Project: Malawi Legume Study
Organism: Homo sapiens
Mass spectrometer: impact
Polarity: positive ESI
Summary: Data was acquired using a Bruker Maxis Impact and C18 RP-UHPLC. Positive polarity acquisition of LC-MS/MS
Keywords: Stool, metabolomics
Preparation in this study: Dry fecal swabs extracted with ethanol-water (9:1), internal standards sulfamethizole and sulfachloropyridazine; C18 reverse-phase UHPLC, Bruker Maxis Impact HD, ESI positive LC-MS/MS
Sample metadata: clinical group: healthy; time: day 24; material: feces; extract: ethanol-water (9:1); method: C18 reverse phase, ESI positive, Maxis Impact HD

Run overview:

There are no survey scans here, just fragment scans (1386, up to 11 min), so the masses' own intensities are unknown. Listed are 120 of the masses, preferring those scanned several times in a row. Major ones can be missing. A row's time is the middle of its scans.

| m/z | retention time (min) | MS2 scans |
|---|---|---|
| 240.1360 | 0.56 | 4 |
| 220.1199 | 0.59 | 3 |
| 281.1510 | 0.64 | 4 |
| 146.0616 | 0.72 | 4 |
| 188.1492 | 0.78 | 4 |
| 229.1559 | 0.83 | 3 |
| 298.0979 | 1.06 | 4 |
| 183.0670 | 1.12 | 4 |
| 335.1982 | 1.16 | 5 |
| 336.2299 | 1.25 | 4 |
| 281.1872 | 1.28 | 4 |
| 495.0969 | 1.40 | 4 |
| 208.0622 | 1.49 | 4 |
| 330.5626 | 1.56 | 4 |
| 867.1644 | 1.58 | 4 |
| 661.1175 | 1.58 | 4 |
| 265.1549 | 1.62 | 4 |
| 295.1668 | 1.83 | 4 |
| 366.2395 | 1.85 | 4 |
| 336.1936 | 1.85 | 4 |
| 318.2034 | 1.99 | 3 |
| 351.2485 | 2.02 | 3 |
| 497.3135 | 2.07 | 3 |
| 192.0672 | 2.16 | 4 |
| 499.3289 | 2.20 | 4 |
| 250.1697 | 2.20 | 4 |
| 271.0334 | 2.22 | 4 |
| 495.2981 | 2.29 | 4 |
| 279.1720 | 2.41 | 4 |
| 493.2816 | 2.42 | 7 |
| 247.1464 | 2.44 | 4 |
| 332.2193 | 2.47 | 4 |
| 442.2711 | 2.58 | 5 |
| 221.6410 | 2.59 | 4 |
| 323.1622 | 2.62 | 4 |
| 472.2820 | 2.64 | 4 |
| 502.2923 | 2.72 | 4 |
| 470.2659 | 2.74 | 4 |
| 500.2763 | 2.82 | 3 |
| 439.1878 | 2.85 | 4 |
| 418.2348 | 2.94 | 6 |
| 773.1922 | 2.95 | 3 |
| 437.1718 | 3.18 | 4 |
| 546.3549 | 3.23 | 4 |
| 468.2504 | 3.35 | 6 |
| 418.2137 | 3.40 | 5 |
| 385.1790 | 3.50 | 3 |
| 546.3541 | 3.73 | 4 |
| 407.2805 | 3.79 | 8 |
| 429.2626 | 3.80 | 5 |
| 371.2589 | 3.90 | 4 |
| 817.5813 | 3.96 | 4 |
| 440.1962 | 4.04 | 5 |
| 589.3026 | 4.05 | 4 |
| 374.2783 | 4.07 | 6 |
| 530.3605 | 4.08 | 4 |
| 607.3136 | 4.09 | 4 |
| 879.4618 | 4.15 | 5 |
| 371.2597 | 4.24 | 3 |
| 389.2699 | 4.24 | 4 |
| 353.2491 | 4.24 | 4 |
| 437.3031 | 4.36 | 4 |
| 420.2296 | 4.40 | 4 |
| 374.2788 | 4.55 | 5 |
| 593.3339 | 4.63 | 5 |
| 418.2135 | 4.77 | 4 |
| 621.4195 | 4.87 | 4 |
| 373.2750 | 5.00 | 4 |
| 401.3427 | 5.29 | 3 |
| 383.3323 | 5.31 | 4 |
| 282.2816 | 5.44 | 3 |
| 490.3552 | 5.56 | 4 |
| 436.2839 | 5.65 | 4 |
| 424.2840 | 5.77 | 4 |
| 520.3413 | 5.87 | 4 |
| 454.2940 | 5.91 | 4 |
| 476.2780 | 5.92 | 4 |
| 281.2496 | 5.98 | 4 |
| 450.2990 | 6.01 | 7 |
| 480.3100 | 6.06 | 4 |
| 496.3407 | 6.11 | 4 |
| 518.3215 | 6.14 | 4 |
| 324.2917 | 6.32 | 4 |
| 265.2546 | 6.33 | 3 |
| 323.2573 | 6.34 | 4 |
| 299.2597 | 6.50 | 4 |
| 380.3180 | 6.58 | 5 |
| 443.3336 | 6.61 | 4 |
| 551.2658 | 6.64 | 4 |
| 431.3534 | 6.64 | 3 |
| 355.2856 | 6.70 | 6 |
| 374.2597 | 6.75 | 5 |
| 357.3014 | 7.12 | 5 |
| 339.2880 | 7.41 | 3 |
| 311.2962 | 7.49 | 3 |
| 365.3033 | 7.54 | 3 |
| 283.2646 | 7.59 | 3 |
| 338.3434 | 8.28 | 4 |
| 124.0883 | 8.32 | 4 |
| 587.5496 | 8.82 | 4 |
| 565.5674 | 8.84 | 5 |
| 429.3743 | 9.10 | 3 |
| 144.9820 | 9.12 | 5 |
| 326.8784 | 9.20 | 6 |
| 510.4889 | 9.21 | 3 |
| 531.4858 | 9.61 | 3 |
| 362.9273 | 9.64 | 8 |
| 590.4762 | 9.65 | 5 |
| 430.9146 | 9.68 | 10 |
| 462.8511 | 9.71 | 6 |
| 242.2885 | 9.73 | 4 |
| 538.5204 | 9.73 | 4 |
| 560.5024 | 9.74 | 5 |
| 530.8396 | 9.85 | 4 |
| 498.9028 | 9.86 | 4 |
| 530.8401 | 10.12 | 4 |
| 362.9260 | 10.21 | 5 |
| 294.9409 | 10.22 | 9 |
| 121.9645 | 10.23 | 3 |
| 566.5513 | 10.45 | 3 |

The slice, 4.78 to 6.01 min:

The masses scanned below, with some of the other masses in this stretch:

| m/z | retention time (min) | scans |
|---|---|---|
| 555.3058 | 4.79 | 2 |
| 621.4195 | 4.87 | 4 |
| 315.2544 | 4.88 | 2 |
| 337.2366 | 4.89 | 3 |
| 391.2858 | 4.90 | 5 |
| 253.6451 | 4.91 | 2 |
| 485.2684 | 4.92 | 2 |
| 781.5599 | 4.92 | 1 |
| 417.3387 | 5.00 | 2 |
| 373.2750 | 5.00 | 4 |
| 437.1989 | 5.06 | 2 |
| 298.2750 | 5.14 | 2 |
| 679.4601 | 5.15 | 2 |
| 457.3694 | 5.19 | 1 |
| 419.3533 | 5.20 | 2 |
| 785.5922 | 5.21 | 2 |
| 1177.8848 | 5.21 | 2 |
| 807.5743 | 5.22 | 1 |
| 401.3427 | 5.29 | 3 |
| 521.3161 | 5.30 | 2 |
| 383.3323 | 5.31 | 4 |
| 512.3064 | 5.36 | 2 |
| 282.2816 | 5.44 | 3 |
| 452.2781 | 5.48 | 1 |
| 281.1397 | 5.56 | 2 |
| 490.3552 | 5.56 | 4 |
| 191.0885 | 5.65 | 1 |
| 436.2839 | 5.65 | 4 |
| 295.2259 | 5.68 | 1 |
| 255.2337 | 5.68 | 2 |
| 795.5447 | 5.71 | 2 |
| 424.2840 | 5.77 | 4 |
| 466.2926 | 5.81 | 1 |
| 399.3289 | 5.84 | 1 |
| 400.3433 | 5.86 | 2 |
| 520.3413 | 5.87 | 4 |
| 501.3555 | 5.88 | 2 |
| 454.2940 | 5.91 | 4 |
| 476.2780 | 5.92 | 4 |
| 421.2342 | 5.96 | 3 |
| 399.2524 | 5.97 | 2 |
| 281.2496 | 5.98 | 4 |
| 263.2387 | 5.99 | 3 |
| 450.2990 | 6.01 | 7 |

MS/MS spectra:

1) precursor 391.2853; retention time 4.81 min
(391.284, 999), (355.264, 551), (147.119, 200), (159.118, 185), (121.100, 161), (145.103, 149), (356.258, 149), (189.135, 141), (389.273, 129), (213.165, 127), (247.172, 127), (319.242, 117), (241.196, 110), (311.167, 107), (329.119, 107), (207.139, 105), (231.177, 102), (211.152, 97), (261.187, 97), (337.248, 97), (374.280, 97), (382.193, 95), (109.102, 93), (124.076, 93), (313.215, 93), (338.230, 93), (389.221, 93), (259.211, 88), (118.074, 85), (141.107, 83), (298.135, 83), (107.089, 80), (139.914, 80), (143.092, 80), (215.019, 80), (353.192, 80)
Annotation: Neutral losses: 2 H2O to 355.264. Assigned ions: 355.264 C24H35O2+, 159.118 C12H15+, 147.119 C11H15+. Ion formula probably C24H39O4+.

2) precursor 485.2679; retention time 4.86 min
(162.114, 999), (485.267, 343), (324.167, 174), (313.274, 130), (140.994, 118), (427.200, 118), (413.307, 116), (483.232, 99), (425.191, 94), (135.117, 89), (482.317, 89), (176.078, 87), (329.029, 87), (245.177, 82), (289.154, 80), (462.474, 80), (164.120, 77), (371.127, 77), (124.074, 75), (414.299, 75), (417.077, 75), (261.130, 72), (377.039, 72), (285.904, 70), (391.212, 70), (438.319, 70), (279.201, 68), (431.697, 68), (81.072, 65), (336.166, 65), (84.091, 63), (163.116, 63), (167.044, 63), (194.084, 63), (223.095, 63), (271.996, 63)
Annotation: Ion formula probably C23H43NaO7P+. Another ion of the same compound would help confirm this. Much of the strong signal is not assigned to this ion.

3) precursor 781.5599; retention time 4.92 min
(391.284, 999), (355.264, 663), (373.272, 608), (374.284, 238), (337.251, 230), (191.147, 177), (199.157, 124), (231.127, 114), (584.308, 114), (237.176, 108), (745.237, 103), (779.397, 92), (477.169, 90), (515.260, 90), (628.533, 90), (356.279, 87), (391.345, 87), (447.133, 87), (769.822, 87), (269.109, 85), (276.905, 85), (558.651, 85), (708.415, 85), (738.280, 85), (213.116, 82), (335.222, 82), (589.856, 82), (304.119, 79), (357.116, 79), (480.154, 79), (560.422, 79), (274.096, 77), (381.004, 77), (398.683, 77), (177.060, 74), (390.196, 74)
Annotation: Ion formula probably C48H77O8+. Confidence 0.80.

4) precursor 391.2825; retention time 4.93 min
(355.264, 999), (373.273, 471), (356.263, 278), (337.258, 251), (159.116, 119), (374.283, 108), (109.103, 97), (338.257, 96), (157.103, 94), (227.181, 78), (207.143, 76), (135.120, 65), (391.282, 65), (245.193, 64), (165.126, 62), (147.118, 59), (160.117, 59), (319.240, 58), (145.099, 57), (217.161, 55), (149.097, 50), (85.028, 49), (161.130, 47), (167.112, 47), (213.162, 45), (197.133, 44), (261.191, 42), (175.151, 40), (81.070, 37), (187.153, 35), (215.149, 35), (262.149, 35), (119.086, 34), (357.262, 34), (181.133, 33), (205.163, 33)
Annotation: Losses: H2O (water) to 373.273, H4O2 (two waters) to 355.264. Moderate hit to 3a,7k-chenodeoxy-cholic-acid, CC(CCC(=O)O)C1CCC2C3C(=O)CC4CC(O)CCC4(C)C3CCC12C; C24H38O4 as [M+H]+. The formula is firmer than the structure.

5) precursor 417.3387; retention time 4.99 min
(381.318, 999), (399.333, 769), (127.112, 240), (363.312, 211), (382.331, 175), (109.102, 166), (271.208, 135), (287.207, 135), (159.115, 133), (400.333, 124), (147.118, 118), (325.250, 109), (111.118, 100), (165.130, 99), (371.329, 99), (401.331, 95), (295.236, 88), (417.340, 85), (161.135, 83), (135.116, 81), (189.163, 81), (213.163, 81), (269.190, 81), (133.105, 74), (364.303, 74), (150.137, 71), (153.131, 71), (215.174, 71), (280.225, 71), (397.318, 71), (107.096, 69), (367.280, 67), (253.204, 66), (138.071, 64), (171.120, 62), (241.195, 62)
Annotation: Assigned ions: 399.333 C27H43O2+, 381.318 C27H41O+. Composition C27H45O3+; not identified further. Confidence 0.95.
Structure candidates for C27H44O3 [M+H]+, most likely first: epoxy-7alpha-hydroxycholesterol, CC(CCC1OC1(C)C)C1CCC2C3C(O)C=C4CC(O)CCC4(C)C3CCC12C (32%); Secalciferol, C=C1CCC(O)CC1=CC=C1CCCC2(C)C1CCC2C(C)CCC(O)C(C)(C)O (14%); Calcitriol, C=C1C(=CC=C2CCCC3(C)C2CCC3C(C)CCCC(C)(C)O)CC(O)CC1O (14%); Tacalcitol, C=C1C(=CC=C2CCCC3(C)C2CCC3C(C)CCC(O)C(C)C)CC(O)CC1O (5%); none of these (35%)

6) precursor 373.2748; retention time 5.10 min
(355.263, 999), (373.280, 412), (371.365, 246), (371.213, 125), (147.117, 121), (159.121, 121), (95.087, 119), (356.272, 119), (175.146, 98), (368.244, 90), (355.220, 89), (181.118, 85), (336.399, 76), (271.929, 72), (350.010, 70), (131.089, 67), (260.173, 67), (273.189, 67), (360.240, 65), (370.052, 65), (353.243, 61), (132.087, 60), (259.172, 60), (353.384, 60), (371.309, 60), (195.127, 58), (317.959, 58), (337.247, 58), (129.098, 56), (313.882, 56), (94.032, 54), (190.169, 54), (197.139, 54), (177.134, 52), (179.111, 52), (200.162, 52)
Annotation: Fragments: 355.263 C24H35O2+, 147.117 C11H15+, 95.087 C7H11+. Composition C24H37O3+; not identified further. Confidence 0.90.

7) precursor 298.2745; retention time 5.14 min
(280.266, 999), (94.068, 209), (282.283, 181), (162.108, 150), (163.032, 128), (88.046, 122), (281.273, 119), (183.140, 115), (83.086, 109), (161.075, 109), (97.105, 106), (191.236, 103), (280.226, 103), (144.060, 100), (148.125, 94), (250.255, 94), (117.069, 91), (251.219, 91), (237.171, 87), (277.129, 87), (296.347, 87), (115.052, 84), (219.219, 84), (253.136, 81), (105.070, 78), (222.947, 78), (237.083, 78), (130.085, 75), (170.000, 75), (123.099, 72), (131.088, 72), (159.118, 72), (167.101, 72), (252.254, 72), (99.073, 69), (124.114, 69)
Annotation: Fragment formulas: 280.266 C18H34NO+, 250.255 C17H32N+, 183.140 C11H19O2+, 83.086 C6H11+. Composition C18H36NO2+; not identified further. Confidence 0.97.

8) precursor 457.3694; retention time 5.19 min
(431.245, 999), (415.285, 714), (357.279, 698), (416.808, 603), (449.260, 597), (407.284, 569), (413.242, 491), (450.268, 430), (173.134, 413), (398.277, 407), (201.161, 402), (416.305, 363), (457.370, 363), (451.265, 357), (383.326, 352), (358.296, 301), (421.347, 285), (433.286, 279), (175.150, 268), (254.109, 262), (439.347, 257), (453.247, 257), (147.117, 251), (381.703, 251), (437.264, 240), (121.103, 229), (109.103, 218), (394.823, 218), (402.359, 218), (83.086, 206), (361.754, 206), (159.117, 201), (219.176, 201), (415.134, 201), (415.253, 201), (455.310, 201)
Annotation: Neutral losses: 2 H2O to 421.347. Composition C30H49O3+; not identified further. A better scan would help confirm this. Much of the strong signal is not assigned to this ion.

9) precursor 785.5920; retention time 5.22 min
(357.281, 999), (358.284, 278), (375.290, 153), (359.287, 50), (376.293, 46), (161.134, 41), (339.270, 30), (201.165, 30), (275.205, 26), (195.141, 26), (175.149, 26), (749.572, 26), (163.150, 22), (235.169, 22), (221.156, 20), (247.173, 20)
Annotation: Fragment formulas: 375.290 C24H39O3+, 357.281 C24H37O2+, 161.134 C12H17+. Composition C48H81O8+; not identified further. Confidence 1.00.

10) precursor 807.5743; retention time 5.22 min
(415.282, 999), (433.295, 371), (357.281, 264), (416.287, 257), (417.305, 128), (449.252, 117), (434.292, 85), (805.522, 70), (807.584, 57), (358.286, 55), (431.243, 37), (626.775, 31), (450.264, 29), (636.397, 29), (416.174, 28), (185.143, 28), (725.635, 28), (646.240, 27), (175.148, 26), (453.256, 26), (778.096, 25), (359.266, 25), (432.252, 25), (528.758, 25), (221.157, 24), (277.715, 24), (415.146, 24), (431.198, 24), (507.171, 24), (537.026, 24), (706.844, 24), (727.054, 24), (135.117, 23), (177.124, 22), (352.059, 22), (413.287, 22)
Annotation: Composition C48H80NaO8+; not identified further. Confidence 0.97.

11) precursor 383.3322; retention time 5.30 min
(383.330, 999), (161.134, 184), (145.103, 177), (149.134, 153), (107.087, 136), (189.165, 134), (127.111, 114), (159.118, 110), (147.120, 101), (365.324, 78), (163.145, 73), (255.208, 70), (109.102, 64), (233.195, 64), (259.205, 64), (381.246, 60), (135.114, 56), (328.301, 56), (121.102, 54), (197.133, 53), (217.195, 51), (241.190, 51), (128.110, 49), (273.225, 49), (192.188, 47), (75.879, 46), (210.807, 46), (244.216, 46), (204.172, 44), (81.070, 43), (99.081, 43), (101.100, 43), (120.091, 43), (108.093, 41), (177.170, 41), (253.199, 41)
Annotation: Peaks explained: 161.134 C12H17+, 149.134 C11H17+, 145.103 C11H13+, 107.087 C8H11+. Composition C27H43O+; not identified further. Confidence 0.99.
Structure candidates for C27H42O [M+H]+, most likely first: 7-dehydrodesmosterol, CC(C)=CCCC(C)C1CCC2C3=CC=C4CC(O)CCC4(C)C3CCC21C (10%); C=C(C)CC=CC(C)C1CCC2C3CC=C4CC(O)CCC4(C)C3CCC12C (4%); none of these (86%)

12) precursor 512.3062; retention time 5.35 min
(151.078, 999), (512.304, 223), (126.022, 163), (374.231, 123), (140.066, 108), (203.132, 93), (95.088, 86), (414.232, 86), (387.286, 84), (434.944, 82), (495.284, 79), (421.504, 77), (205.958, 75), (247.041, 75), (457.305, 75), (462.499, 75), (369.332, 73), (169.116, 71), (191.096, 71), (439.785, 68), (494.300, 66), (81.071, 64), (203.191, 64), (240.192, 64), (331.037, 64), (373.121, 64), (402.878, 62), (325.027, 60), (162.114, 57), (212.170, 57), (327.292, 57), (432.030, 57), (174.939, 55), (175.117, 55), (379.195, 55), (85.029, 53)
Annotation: Assigned product ions: 151.078 C6H15O2S+, 126.022 C2H8NO3S+. Ion formula probably C27H46NO6S+. Confidence 0.60.

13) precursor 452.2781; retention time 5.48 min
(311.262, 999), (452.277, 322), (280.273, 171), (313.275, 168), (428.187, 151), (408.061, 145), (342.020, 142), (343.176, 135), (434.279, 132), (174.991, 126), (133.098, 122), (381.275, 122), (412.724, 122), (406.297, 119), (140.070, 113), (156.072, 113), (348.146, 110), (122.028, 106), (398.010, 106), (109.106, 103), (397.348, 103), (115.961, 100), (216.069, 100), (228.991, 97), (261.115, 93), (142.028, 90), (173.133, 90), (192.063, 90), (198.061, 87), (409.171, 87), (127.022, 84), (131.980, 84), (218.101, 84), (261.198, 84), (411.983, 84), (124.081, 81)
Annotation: [M+H]+ of LPE 16:1, C21H42NO7P (rule-based lipid annotation).

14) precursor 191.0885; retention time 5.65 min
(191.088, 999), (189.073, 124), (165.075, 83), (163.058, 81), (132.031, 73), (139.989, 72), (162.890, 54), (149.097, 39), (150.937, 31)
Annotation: Neutral losses: C2H4 to 163.058. Tentative formulas, best first: C12H15S+ 0.45. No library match.

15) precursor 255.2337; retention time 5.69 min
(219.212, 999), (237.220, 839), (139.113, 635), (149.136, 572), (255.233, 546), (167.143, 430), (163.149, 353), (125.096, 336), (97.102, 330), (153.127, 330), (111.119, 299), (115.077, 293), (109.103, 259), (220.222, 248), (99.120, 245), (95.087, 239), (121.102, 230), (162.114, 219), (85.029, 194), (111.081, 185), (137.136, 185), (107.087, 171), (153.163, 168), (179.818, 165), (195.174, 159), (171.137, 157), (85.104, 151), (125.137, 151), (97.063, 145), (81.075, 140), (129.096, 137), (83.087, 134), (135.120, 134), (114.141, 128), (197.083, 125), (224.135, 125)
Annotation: Assigned ions: 237.220 C16H29O+, 219.212 C16H27+, 167.143 C11H19O+, 139.113 C9H15O+, 125.096 C8H13O+, 97.102 C7H13+. Composition C16H31O2+; not identified further. Confidence 1.00.

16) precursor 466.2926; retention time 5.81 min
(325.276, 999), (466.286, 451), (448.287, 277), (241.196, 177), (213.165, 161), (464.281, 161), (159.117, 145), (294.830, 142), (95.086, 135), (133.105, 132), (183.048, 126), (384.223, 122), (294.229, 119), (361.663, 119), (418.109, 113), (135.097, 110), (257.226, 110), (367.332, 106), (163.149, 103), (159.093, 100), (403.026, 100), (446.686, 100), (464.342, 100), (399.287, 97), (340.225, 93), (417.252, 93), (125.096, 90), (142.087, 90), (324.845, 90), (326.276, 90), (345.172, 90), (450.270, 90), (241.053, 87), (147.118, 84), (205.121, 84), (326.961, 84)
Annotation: Assigned product ions: 448.287 C22H43NO6P+, 325.276 C20H37O3+, 241.196 C18H25+, 213.165 C16H21+, 159.117 C12H15+, 95.086 C7H11+. Level 3: LPE 17:1 | C22H44NO7P | [M+H]+.

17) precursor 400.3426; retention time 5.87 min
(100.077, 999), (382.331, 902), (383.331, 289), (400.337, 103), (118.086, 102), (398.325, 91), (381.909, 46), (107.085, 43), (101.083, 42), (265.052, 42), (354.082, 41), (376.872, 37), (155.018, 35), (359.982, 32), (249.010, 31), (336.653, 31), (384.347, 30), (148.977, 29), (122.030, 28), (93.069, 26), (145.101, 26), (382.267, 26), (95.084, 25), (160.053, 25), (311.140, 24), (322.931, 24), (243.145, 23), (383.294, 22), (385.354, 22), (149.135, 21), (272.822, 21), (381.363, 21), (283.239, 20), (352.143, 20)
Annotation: Peaks explained: 382.331 C23H44NO3+, 118.086 C5H12NO2+, 100.077 C5H10NO+. Composition C23H46NO4+; not identified further. Confidence 0.96.

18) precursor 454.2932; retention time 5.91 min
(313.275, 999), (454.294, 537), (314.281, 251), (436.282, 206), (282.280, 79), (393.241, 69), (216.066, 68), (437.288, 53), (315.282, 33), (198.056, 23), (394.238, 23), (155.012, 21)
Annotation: Fragment formulas: 436.282 C21H43NO6P+, 313.275 C19H37O3+, 282.280 C18H36NO+. Fragments are those of a lysophosphatidylethanolamine. Mass fits LPE 16:0, C21H44NO7P, as [M+H]+.

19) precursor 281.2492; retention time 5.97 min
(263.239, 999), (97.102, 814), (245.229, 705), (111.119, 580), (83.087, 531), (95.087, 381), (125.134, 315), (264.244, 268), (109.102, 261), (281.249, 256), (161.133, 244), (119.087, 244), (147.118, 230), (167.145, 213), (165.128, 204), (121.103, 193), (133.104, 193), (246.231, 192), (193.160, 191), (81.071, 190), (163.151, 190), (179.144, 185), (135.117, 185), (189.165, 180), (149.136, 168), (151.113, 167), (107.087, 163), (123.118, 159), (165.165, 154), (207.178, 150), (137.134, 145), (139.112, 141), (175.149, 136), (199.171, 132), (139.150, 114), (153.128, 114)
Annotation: Fragments: 263.239 C18H31O+, 245.229 C18H29+, 111.119 C8H15+, 97.102 C7H13+. Composition C18H33O2+; not identified further. Confidence 1.00.

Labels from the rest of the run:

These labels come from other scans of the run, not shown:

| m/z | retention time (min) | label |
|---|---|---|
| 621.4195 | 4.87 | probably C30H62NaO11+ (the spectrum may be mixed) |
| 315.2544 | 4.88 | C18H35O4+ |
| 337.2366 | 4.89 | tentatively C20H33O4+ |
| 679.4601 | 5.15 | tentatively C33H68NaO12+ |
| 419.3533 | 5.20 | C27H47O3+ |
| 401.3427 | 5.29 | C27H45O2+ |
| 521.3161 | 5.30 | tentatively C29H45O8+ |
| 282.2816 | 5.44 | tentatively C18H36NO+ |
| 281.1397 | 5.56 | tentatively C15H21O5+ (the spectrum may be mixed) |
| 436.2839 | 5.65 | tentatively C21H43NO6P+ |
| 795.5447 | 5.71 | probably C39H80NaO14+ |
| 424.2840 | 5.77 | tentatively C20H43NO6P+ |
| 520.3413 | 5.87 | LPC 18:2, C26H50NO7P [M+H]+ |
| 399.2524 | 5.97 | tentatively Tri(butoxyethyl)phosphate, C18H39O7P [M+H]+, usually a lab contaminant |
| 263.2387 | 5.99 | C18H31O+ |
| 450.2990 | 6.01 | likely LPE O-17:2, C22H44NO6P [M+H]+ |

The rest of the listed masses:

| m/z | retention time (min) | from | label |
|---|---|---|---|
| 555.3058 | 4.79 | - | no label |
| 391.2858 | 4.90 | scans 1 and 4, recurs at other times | tentatively 3a,7k-chenodeoxy-cholic-acid or an isomer, C24H38O4 [M+H]+ (perhaps background, or a peak's tail) |
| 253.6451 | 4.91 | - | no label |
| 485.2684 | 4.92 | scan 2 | tentatively C23H43NaO7P+ (the spectrum may be mixed) |
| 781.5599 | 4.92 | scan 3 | tentatively C48H77O8+ |
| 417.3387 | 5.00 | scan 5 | C27H45O3+ |
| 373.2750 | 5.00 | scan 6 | C24H37O3+ |
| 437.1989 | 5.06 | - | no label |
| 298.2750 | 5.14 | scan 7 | C18H36NO2+ |
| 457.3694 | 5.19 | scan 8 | probably C30H49O3+ (the spectrum may be mixed) |
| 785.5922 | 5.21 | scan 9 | C48H81O8+ |
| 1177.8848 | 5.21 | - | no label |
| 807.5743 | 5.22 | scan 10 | C48H80NaO8+ |
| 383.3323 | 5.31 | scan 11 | C27H43O+ |
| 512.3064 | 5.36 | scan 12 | tentatively C27H46NO6S+ |
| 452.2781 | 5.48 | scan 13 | LPE 16:1, C21H42NO7P [M+H]+ |
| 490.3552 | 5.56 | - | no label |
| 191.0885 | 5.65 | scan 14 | no label |
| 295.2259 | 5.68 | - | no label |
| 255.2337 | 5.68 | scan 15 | C16H31O2+ |
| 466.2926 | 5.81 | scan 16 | LPE 17:1, C22H44NO7P [M+H]+ |
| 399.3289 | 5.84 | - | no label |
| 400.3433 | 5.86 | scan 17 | C23H46NO4+ |
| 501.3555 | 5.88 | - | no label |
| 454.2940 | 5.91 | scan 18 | LPE 16:0, C21H44NO7P [M+H]+ |
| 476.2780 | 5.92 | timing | probably [M+Na]+ of the molecule that gives 454.2940 (LPE 16:0) |
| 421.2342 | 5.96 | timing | probably [M+Na]+ of the molecule that gives 399.2524 (tentatively Tri(butoxyethyl)phosphate), usually a lab contaminant |
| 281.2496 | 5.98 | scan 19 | C18H33O2+ |

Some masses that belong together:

- At 5.91 min, 2 masses probably come from one molecule, LPE 16:0 (C21H44NO7P): 454.2940 [M+H]+ and 476.2780 [M+Na]+.
- At 5.97 min, 2 masses probably come from one molecule, tentatively Tri(butoxyethyl)phosphate (C18H39O7P), usually a lab contaminant: 399.2524 [M+H]+ and 421.2342 [M+Na]+.